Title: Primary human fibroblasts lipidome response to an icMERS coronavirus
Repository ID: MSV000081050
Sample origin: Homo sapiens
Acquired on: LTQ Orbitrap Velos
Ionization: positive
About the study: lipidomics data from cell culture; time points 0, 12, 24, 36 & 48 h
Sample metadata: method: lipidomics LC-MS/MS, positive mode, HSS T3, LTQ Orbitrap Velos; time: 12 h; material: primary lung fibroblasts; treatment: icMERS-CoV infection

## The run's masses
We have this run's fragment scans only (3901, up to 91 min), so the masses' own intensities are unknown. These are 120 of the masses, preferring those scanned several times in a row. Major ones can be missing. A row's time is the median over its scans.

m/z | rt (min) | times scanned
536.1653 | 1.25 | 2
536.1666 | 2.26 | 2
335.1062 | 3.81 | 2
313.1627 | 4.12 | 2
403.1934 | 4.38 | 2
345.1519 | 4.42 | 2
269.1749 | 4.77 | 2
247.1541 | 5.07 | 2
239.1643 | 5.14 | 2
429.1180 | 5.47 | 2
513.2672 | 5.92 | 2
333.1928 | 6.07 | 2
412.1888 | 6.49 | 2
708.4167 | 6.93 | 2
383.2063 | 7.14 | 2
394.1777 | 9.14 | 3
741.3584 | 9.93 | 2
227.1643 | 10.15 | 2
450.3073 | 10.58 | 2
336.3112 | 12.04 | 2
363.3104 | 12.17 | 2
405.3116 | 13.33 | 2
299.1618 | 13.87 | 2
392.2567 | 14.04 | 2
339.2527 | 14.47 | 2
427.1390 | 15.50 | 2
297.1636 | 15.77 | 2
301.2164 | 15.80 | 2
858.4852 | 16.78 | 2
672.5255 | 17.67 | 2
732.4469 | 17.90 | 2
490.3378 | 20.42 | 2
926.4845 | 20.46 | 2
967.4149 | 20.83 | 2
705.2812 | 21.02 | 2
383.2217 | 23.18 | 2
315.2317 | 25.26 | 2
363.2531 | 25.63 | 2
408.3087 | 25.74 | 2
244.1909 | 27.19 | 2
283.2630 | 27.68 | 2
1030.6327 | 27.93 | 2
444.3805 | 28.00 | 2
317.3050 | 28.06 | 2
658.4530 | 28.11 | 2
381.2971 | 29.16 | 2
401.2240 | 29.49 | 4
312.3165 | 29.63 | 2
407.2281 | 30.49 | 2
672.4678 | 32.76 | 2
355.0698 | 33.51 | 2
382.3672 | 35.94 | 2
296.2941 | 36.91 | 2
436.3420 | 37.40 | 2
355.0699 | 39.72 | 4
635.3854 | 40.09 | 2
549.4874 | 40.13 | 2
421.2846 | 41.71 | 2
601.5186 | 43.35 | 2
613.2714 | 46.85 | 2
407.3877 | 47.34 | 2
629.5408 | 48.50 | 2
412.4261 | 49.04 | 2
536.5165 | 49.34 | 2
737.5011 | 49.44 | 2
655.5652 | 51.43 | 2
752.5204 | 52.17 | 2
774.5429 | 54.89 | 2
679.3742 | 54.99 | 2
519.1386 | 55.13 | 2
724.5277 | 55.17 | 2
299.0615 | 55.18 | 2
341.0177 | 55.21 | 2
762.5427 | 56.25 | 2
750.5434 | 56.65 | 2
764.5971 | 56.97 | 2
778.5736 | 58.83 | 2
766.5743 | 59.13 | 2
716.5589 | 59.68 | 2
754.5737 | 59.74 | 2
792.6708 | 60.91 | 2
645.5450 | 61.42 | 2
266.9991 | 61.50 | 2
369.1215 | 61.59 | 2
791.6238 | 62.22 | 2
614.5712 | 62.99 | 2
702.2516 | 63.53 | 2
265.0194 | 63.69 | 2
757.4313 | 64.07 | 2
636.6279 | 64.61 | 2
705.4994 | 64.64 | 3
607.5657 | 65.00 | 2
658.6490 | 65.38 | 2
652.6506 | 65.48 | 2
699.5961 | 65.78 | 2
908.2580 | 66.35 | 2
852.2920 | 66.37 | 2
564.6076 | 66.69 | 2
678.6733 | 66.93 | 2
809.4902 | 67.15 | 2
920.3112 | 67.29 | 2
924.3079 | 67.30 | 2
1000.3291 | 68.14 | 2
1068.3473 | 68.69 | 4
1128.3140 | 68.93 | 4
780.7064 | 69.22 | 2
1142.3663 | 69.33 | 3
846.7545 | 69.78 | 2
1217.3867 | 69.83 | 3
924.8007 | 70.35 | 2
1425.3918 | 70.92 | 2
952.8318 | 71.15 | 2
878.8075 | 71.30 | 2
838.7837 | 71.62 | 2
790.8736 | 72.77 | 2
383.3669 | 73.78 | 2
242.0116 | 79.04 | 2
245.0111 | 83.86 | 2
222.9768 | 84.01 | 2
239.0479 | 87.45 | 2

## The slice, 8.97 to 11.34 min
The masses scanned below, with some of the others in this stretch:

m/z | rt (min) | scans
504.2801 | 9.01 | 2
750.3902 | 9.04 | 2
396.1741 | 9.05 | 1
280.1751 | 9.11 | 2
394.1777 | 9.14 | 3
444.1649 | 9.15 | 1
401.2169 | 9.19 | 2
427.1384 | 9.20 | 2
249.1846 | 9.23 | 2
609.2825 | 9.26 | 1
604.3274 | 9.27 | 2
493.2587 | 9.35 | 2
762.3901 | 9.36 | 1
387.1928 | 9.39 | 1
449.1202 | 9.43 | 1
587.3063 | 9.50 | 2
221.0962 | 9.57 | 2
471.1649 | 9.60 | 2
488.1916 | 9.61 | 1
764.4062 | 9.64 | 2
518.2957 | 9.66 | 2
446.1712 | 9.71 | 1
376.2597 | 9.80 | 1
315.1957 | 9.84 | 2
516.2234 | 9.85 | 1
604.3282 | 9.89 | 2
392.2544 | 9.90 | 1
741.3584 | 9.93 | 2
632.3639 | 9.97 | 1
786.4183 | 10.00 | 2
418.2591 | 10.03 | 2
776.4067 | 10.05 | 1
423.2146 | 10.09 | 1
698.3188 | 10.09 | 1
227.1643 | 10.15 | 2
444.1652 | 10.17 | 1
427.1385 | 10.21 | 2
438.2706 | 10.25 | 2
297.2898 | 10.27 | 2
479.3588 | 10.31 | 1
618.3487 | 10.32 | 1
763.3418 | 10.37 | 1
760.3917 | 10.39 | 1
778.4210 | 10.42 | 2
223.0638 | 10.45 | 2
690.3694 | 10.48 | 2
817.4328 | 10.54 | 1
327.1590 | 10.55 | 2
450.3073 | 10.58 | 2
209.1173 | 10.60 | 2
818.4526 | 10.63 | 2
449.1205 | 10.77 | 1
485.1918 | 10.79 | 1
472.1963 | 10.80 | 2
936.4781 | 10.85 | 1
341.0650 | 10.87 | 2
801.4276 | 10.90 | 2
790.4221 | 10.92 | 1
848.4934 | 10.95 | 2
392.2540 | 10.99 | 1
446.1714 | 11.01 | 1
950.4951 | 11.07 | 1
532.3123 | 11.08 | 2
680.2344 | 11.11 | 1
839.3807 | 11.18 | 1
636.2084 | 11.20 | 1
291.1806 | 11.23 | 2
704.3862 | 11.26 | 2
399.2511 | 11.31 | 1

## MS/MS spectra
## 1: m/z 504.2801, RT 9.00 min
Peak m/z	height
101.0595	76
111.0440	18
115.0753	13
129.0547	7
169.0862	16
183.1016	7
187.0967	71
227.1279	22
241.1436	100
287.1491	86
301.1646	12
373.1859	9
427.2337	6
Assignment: Ion C24H42NO10+, likely [M+NH4]+ of C24H38O10; structure open. Estimated probability 0.86.
Annotated peaks: 101.0595 C5H9O2+; 111.0440 C6H7O2+; 115.0753 C6H11O2+; 129.0547 C6H9O3+; 169.0862 C9H13O3+; 183.1016 C10H15O3+; 187.0967 C9H15O4+; 227.1279 C12H19O4+; 241.1436 C13H21O4+; 287.1491 C14H23O6+; 301.1646 C15H25O6+; 373.1859 C18H29O8+; 427.2337 C22H35O8+

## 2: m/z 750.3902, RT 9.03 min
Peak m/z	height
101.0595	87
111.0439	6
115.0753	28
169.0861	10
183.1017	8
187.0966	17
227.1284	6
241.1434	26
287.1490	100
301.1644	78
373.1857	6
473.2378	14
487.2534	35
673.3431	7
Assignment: Ion C35H60NO16+, likely [M+NH4]+ of C35H56O16; structure open. Estimated probability 0.86.
Annotated peaks: 101.0595 C5H9O2+; 111.0439 C6H7O2+; 115.0753 C6H11O2+; 169.0861 C9H13O3+; 183.1017 C10H15O3+; 187.0966 C9H15O4+; 227.1284 C12H19O4+; 241.1434 C13H21O4+; 287.1490 C14H23O6+; 301.1644 C15H25O6+; 373.1857 C18H29O8+; 473.2378 C23H37O10+; 487.2534 C24H39O10+; 673.3431 C33H53O14+

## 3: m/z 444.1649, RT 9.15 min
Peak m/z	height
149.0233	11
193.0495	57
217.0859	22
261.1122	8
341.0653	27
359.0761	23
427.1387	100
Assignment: Ion C23H26NO8+, likely [M+NH4]+ of C23H22O8; structure open. Estimated probability 0.99.
Ranked candidates for C23H22O8 [M+NH4]+: O=C1OCCCCCOC(=O)c2ccc(cc2)C(=O)OCCOC(=O)c2ccc1cc2 (in silico), p=0.10; CC1(C)COC(=O)c2ccc(cc2)C(=O)OCCOC(=O)c2ccc(cc2)C(=O)OC1 (in silico), p=0.07; something else, p=0.83
Annotated peaks: 149.0233 C8H5O3+; 193.0495 C10H9O4+; 217.0859 C13H13O3+; 261.1122 C15H17O4+; 341.0653 C18H13O7+; 359.0761 C18H15O8+; 427.1387 C23H23O8+

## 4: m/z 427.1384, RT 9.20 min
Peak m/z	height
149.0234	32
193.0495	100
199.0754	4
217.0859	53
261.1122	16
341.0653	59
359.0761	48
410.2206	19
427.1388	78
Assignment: Comes out with scan 3, and together they fit one molecule, C23H22O8, as [M+NH4]+ there and [M+H]+ here. So this ion is probably C23H23O8+.
Annotated peaks: 149.0234 C8H5O3+; 193.0495 C10H9O4+; 199.0754 C13H11O2+; 217.0859 C13H13O3+; 261.1122 C15H17O4+; 341.0653 C18H13O7+; 359.0761 C18H15O8+; 427.1388 C23H23O8+ (precursor)

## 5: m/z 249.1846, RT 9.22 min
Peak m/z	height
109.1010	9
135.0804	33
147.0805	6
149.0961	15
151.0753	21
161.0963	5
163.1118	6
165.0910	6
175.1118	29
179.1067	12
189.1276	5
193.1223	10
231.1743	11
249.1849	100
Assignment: The ion is C16H25O2+. Estimated probability 1.00.
Annotated peaks: 109.1010 C8H13+; 135.0804 C9H11O+; 147.0805 C10H11O+; 149.0961 C10H13O+; 151.0753 C9H11O2+; 161.0963 C11H13O+; 163.1118 C11H15O+; 165.0910 C10H13O2+; 175.1118 C12H15O+; 179.1067 C11H15O2+; 189.1276 C13H17O+; 193.1223 C12H17O2+; 231.1743 C16H23O+; 249.1849 C16H25O2+ (precursor)

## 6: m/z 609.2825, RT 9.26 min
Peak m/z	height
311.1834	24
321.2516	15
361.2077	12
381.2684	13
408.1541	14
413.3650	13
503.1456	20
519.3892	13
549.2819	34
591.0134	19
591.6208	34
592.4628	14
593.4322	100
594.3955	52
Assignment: The ion is C36H42NaO7+. Another ion of the same compound would help confirm this.

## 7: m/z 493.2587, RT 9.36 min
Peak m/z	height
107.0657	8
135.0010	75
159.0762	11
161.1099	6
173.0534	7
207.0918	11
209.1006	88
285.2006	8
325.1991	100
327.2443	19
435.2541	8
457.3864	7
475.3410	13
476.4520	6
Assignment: The ion is C30H37O6+. This scan alone may not settle the call.

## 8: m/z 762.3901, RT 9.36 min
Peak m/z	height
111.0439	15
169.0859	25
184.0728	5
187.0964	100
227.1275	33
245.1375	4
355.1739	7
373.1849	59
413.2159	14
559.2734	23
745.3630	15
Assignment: The ion is C36H60NO16+. Estimated probability 0.97.
Annotated peaks: 111.0439 C6H7O2+; 169.0859 C9H13O3+; 187.0964 C9H15O4+; 227.1275 C12H19O4+; 245.1375 C12H21O5+; 355.1739 C18H27O7+; 373.1849 C18H29O8+; 413.2159 C21H33O8+; 559.2734 C27H43O12+; 745.3630 C36H57O16+

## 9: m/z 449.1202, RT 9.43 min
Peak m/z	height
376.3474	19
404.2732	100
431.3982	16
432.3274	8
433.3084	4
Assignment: Tentative composition C23H22NaO8+. Some main peaks are unassigned, so the spectrum may be mixed.

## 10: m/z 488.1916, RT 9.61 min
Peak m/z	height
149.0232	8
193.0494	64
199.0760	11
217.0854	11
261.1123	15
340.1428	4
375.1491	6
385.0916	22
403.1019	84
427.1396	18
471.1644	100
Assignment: Precursor loses NH3 to 471.1644. Tentative formulas, best first: C25H30NO9+, score 0.67; C20H35NNaO9S+, score 0.12; C26H34NO4S2+, score 0.11. The first would be C25H26O9 as [M+NH4]+. Assuming C25H30NO9+: fragment formulas: 471.1644 C25H27O9+, 427.1396 C23H23O8+, 403.1019 C20H19O9+, 385.0916 C20H17O8+, 261.1123 C15H17O4+, 217.0854 C13H13O3+, 199.0760 C13H11O2+, 193.0494 C10H9O4+, 149.0232 C8H5O3+.

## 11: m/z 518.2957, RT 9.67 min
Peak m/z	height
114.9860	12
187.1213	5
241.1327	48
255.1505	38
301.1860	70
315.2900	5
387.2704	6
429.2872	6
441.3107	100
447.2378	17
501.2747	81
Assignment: Tentative composition C25H44NO10+. This scan alone may not settle the call.

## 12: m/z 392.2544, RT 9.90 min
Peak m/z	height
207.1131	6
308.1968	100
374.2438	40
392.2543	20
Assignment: Ion C21H34N3O4+, likely [M+H]+ of C21H33N3O4; structure open. Estimated probability 0.99. Likely class: Benzene and substituted derivatives.
Ranked candidates for C21H33N3O4 [M+H]+: CC(C)(C)C(=O)Nc1cc(NC(=O)C(C)(C)C)c(O)c(NC(=O)C(C)(C)C)c1 (in silico), p=0.04; CC(C)CC(=O)Nc1cc(NC(=O)CC(C)C)c(O)c(NC(=O)CC(C)C)c1 (in silico), p=0.04; CCCCC(=O)Nc1cc(NC(=O)CCCC)c(O)c(NC(=O)CCCC)c1 (in silico), p=0.03; something else, p=0.89
Annotated peaks: 207.1131 C11H15N2O2+; 308.1968 C16H26N3O3+; 374.2438 C21H32N3O3+; 392.2543 C21H34N3O4+ (precursor)

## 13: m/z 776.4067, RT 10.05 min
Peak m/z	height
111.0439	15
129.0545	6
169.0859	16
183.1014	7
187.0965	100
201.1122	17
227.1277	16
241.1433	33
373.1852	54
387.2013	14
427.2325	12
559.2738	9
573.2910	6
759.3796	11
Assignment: Ion C37H62NO16+, likely [M+NH4]+ of C37H58O16; structure open. Estimated probability 0.98.
Annotated peaks: 111.0439 C6H7O2+; 129.0545 C6H9O3+; 169.0859 C9H13O3+; 183.1014 C10H15O3+; 187.0965 C9H15O4+; 201.1122 C10H17O4+; 227.1277 C12H19O4+; 241.1433 C13H21O4+; 373.1852 C18H29O8+; 387.2013 C19H31O8+; 427.2325 C22H35O8+; 559.2738 C27H43O12+; 573.2910 C28H45O12+; 759.3796 C37H59O16+

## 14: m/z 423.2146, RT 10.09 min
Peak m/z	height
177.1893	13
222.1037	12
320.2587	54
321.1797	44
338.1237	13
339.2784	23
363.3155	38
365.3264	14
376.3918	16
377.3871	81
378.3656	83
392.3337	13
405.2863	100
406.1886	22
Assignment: The ion is C24H32NaO5+. Another ion of the same compound would help confirm this. Some main peaks are unassigned, so the spectrum may be mixed.

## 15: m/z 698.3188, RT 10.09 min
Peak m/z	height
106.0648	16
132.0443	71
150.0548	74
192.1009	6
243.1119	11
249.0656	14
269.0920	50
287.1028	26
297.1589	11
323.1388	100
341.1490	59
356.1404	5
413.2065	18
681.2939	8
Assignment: Fragments with one fitting formula: 106.0648 C7H8N+.

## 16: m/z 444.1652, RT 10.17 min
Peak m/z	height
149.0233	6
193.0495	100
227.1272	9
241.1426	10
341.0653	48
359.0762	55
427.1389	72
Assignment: Ion C23H26NO8+, likely [M+NH4]+ of C23H22O8; structure open. Estimated probability 0.97.
Ranked candidates for C23H22O8 [M+NH4]+: O=C1OCCCCCOC(=O)c2ccc(cc2)C(=O)OCCOC(=O)c2ccc1cc2 (in silico), p=0.10; CC1(C)COC(=O)c2ccc(cc2)C(=O)OCCOC(=O)c2ccc(cc2)C(=O)OC1 (in silico), p=0.07; something else, p=0.83
Annotated peaks: 149.0233 C8H5O3+; 193.0495 C10H9O4+; 227.1272 C12H19O4+; 241.1426 C13H21O4+; 341.0653 C18H13O7+; 359.0762 C18H15O8+; 427.1389 C23H23O8+

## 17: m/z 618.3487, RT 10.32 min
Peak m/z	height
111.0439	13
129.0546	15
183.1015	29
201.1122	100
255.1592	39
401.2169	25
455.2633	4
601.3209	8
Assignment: [M+NH4]+ of C30H48O12, probably (AA-BD)3 cyclic, O=C1CCCCC(=O)OCCCCOC(=O)CCCCC(=O)OCCCCOC(=O)CCCCC(=O)OCCCCO1. Estimated probability 0.82. Likely class: Carboxylic acids and derivatives.
Ranked candidates for C30H48O12 [M+NH4]+: (AA-BD)3 cyclic, O=C1CCCCC(=O)OCCCCOC(=O)CCCCC(=O)OCCCCOC(=O)CCCCC(=O)OCCCCO1, p=0.82; something else, p=0.18
Annotated peaks: 111.0439 C6H7O2+; 129.0546 C6H9O3+; 183.1015 C10H15O3+; 201.1122 C10H17O4+; 255.1592 C14H23O4+; 401.2169 C20H33O8+; 455.2633 C24H39O8+; 601.3209 C30H49O12+

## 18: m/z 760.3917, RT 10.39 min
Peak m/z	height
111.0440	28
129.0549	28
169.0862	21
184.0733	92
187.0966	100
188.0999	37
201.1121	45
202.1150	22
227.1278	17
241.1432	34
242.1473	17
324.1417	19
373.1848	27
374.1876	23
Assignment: Fragments with one fitting formula: 169.0862 C9H13O3+, 129.0549 C6H9O3+, 111.0440 C6H7O2+.

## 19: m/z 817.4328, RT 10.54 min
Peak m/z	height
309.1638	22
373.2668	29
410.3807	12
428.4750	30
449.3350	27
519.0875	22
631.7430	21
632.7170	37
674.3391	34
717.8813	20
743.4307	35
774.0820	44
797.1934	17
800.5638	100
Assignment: Tentative composition C39H65N2O16+. Another ion of the same compound would help confirm this. Some main peaks are unassigned, so the spectrum may be mixed.

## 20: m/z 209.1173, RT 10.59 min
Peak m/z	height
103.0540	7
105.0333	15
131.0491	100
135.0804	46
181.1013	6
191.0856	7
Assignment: Ion C12H17O3+, likely [M+H]+ of C12H16O3; structure open. Estimated probability 0.94.
Ranked candidates for C12H16O3 [M+H]+: ethyl (2S)-2-methoxy-3-phenylpropanoate, CCOC(=O)C(Cc1ccccc1)OC, p=0.16; something else, p=0.84
Annotated peaks: 103.0540 C8H7+; 105.0333 C7H5O+; 131.0491 C9H7O+; 135.0804 C9H11O+

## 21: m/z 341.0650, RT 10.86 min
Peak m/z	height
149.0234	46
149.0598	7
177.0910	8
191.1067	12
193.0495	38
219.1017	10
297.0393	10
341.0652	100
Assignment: The ion is C18H13O7+. Estimated probability 0.99.
Annotated peaks: 149.0234 C8H5O3+; 193.0495 C10H9O4+; 297.0393 C16H9O6+; 341.0652 C18H13O7+ (precursor)

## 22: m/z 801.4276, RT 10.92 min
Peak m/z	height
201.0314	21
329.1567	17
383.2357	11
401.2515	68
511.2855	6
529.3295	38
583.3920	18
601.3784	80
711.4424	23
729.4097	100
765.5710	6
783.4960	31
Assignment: Tentative composition C40H65O16+. This scan alone may not settle the call.

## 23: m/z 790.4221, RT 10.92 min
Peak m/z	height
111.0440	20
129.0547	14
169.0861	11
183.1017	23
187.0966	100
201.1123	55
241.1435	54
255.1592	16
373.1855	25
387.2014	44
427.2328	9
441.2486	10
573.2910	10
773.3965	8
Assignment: Ion C38H64NO16+, likely [M+NH4]+ of C38H60O16; structure open. Estimated probability 0.95.
Annotated peaks: 111.0440 C6H7O2+; 129.0547 C6H9O3+; 169.0861 C9H13O3+; 183.1017 C10H15O3+; 187.0966 C9H15O4+; 201.1123 C10H17O4+; 241.1435 C13H21O4+; 255.1592 C14H23O4+; 373.1855 C18H29O8+; 387.2014 C19H31O8+; 427.2328 C22H35O8+; 441.2486 C23H37O8+; 573.2910 C28H45O12+; 773.3965 C38H61O16+

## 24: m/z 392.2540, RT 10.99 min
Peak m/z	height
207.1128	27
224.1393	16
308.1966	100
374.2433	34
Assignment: Ion C21H34N3O4+, likely [M+H]+ of C21H33N3O4; structure open. Estimated probability 0.99. Likely class: Benzene and substituted derivatives.
Ranked candidates for C21H33N3O4 [M+H]+: CC(C)(C)C(=O)Nc1cc(NC(=O)C(C)(C)C)c(O)c(NC(=O)C(C)(C)C)c1 (in silico), p=0.04; CC(C)CC(=O)Nc1cc(NC(=O)CC(C)C)c(O)c(NC(=O)CC(C)C)c1 (in silico), p=0.04; CCCCC(=O)Nc1cc(NC(=O)CCCC)c(O)c(NC(=O)CCCC)c1 (in silico), p=0.03; something else, p=0.89
Annotated peaks: 207.1128 C11H15N2O2+; 224.1393 C11H18N3O2+; 308.1966 C16H26N3O3+; 374.2433 C21H32N3O3+

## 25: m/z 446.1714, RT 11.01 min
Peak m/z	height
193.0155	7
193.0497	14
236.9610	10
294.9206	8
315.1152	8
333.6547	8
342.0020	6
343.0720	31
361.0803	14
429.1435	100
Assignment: Tentative formulas, best first: C25H24N3O5+, score 0.66. The first would be C25H23N3O5 as [M+H]+. Assuming C25H24N3O5+: fragments: 429.1435 C25H21N2O5+, 361.0803 C20H13N2O5+, 343.0720 C20H11N2O4+, 193.0497 C10H9O4+.

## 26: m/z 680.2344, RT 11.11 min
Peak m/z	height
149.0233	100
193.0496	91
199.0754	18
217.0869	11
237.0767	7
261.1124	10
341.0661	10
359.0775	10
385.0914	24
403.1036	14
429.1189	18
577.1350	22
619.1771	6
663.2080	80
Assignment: Ion C35H38NO13+, likely [M+NH4]+ of C35H34O13; structure open. Estimated probability 0.77.
Annotated peaks: 149.0233 C8H5O3+; 193.0496 C10H9O4+; 199.0754 C13H11O2+; 261.1124 C15H17O4+; 341.0661 C18H13O7+; 359.0775 C18H15O8+; 385.0914 C20H17O8+; 403.1036 C20H19O9+; 429.1189 C22H21O9+; 577.1350 C30H25O12+; 663.2080 C35H35O13+

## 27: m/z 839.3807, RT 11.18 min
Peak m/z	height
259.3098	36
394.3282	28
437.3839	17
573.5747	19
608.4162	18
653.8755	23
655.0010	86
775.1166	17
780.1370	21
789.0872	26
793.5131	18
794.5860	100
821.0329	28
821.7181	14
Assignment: Tentative composition C40H64KO16+. Another ion of the same compound would help confirm this. Some main peaks are unassigned, so the spectrum may be mixed.

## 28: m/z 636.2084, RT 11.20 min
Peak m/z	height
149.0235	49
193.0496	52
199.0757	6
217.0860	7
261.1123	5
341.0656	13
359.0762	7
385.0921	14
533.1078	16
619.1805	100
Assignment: Ion C33H34NO12+, likely [M+NH4]+ of C33H30O12; structure open. Estimated probability 0.87.
Annotated peaks: 149.0235 C8H5O3+; 193.0496 C10H9O4+; 199.0757 C13H11O2+; 217.0860 C13H13O3+; 261.1123 C15H17O4+; 341.0656 C18H13O7+; 359.0762 C18H15O8+; 385.0921 C20H17O8+; 533.1078 C28H21O11+; 619.1805 C33H31O12+

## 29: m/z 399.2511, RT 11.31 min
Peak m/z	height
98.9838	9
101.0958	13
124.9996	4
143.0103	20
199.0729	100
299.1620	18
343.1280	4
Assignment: Formula C18H39O7P, ion [M+H]+. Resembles Tri(butoxyethyl)phosphate (CCCCOCCOP(=O)(OCCOCCCC)OCCOCCCC) but not peak for peak; possibly an isomer. Compound class: Organic acids and derivatives / Organic phosphoric acids and derivatives.
Annotated peaks: 98.9838 H4O4P+; 101.0958 C6H13O+; 124.9996 C2H6O4P+; 143.0103 C2H8O5P+; 199.0729 C6H16O5P+; 299.1620 C12H28O6P+

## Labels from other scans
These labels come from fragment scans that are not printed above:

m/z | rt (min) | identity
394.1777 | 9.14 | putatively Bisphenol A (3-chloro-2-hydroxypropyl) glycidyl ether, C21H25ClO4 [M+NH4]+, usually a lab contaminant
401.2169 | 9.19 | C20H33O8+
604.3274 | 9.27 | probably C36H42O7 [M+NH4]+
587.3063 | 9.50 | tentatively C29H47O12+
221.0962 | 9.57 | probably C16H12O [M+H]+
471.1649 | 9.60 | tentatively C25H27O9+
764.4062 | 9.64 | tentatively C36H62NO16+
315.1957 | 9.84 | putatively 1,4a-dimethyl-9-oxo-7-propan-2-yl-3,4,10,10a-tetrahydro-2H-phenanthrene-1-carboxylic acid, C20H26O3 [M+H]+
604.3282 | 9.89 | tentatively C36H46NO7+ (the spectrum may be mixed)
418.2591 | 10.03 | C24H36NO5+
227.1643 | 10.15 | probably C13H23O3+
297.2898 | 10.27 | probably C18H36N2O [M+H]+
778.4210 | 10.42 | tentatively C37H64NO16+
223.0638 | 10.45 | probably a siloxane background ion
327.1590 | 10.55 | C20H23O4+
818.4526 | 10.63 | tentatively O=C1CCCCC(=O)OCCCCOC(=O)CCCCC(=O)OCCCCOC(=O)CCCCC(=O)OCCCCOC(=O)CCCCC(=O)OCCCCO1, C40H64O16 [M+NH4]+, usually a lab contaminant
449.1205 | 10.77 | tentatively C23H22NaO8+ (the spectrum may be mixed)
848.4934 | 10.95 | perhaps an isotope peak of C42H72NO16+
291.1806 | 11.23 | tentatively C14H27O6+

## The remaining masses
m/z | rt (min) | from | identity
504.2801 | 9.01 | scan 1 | probably C24H38O10 [M+NH4]+
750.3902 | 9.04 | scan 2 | probably C35H56O16 [M+NH4]+
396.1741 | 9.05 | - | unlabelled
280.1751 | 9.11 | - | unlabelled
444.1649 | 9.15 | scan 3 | probably C23H22O8 [M+NH4]+
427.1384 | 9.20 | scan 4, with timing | probably [M+H]+ of the molecule that gives 444.1649 (C23H22O8)
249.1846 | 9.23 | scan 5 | C16H25O2+
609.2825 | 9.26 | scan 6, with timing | probably [M+Na]+ of the molecule that gives 604.3274 (C36H42O7)
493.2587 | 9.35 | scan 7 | probably C30H37O6+
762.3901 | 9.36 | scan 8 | C36H60NO16+
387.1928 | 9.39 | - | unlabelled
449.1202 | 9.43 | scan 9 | tentatively C23H22NaO8+ (the spectrum may be mixed)
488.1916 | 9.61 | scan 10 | unlabelled
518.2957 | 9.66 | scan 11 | tentatively C25H44NO10+
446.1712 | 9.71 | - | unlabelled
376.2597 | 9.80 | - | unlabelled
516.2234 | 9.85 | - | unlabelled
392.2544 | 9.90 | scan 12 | probably C21H33N3O4 [M+H]+
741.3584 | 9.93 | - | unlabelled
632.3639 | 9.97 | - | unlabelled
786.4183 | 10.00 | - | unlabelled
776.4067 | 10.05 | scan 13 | probably C37H58O16 [M+NH4]+
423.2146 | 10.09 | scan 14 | probably C24H32NaO5+ (the spectrum may be mixed)
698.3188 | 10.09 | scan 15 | unlabelled
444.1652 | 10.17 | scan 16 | probably C23H22O8 [M+NH4]+
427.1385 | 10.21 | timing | probably [M+H]+ of the molecule that gives 444.1652 (C23H22O8)
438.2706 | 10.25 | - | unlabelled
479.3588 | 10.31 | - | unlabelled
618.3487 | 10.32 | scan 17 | likely (AA-BD)3 cyclic, C30H48O12 [M+NH4]+, usually a lab contaminant
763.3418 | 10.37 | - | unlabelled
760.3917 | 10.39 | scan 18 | unlabelled
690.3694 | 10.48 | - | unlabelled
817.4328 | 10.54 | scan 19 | tentatively C39H65N2O16+ (the spectrum may be mixed)
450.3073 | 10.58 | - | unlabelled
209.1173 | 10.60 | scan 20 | probably C12H16O3 [M+H]+
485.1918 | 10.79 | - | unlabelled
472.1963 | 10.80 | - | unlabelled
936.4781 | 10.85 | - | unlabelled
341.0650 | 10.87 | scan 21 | C18H13O7+
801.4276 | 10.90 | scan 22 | tentatively C40H65O16+
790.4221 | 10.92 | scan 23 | probably C38H60O16 [M+NH4]+
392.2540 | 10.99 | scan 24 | probably C21H33N3O4 [M+H]+
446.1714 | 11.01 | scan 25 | unlabelled
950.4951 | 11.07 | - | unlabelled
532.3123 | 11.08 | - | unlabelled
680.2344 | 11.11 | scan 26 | probably C35H34O13 [M+NH4]+
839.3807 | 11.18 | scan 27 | tentatively C40H64KO16+ (the spectrum may be mixed)
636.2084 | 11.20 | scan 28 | probably C33H30O12 [M+NH4]+
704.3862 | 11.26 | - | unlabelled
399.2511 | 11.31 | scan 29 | tentatively Tri(butoxyethyl)phosphate or an isomer, C18H39O7P [M+H]+, usually a lab contaminant

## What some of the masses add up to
- At 9.15 min, 2 masses probably come from one molecule, C23H22O8: 444.1649 [M+NH4]+ and 427.1384 [M+H]+.
- At 9.27 min, 2 masses probably come from one molecule, C36H42O7: 604.3274 [M+NH4]+ and 609.2825 [M+Na]+.
- At 10.17 min, 2 masses probably come from one molecule, C23H22O8: 444.1652 [M+NH4]+ and 427.1385 [M+H]+.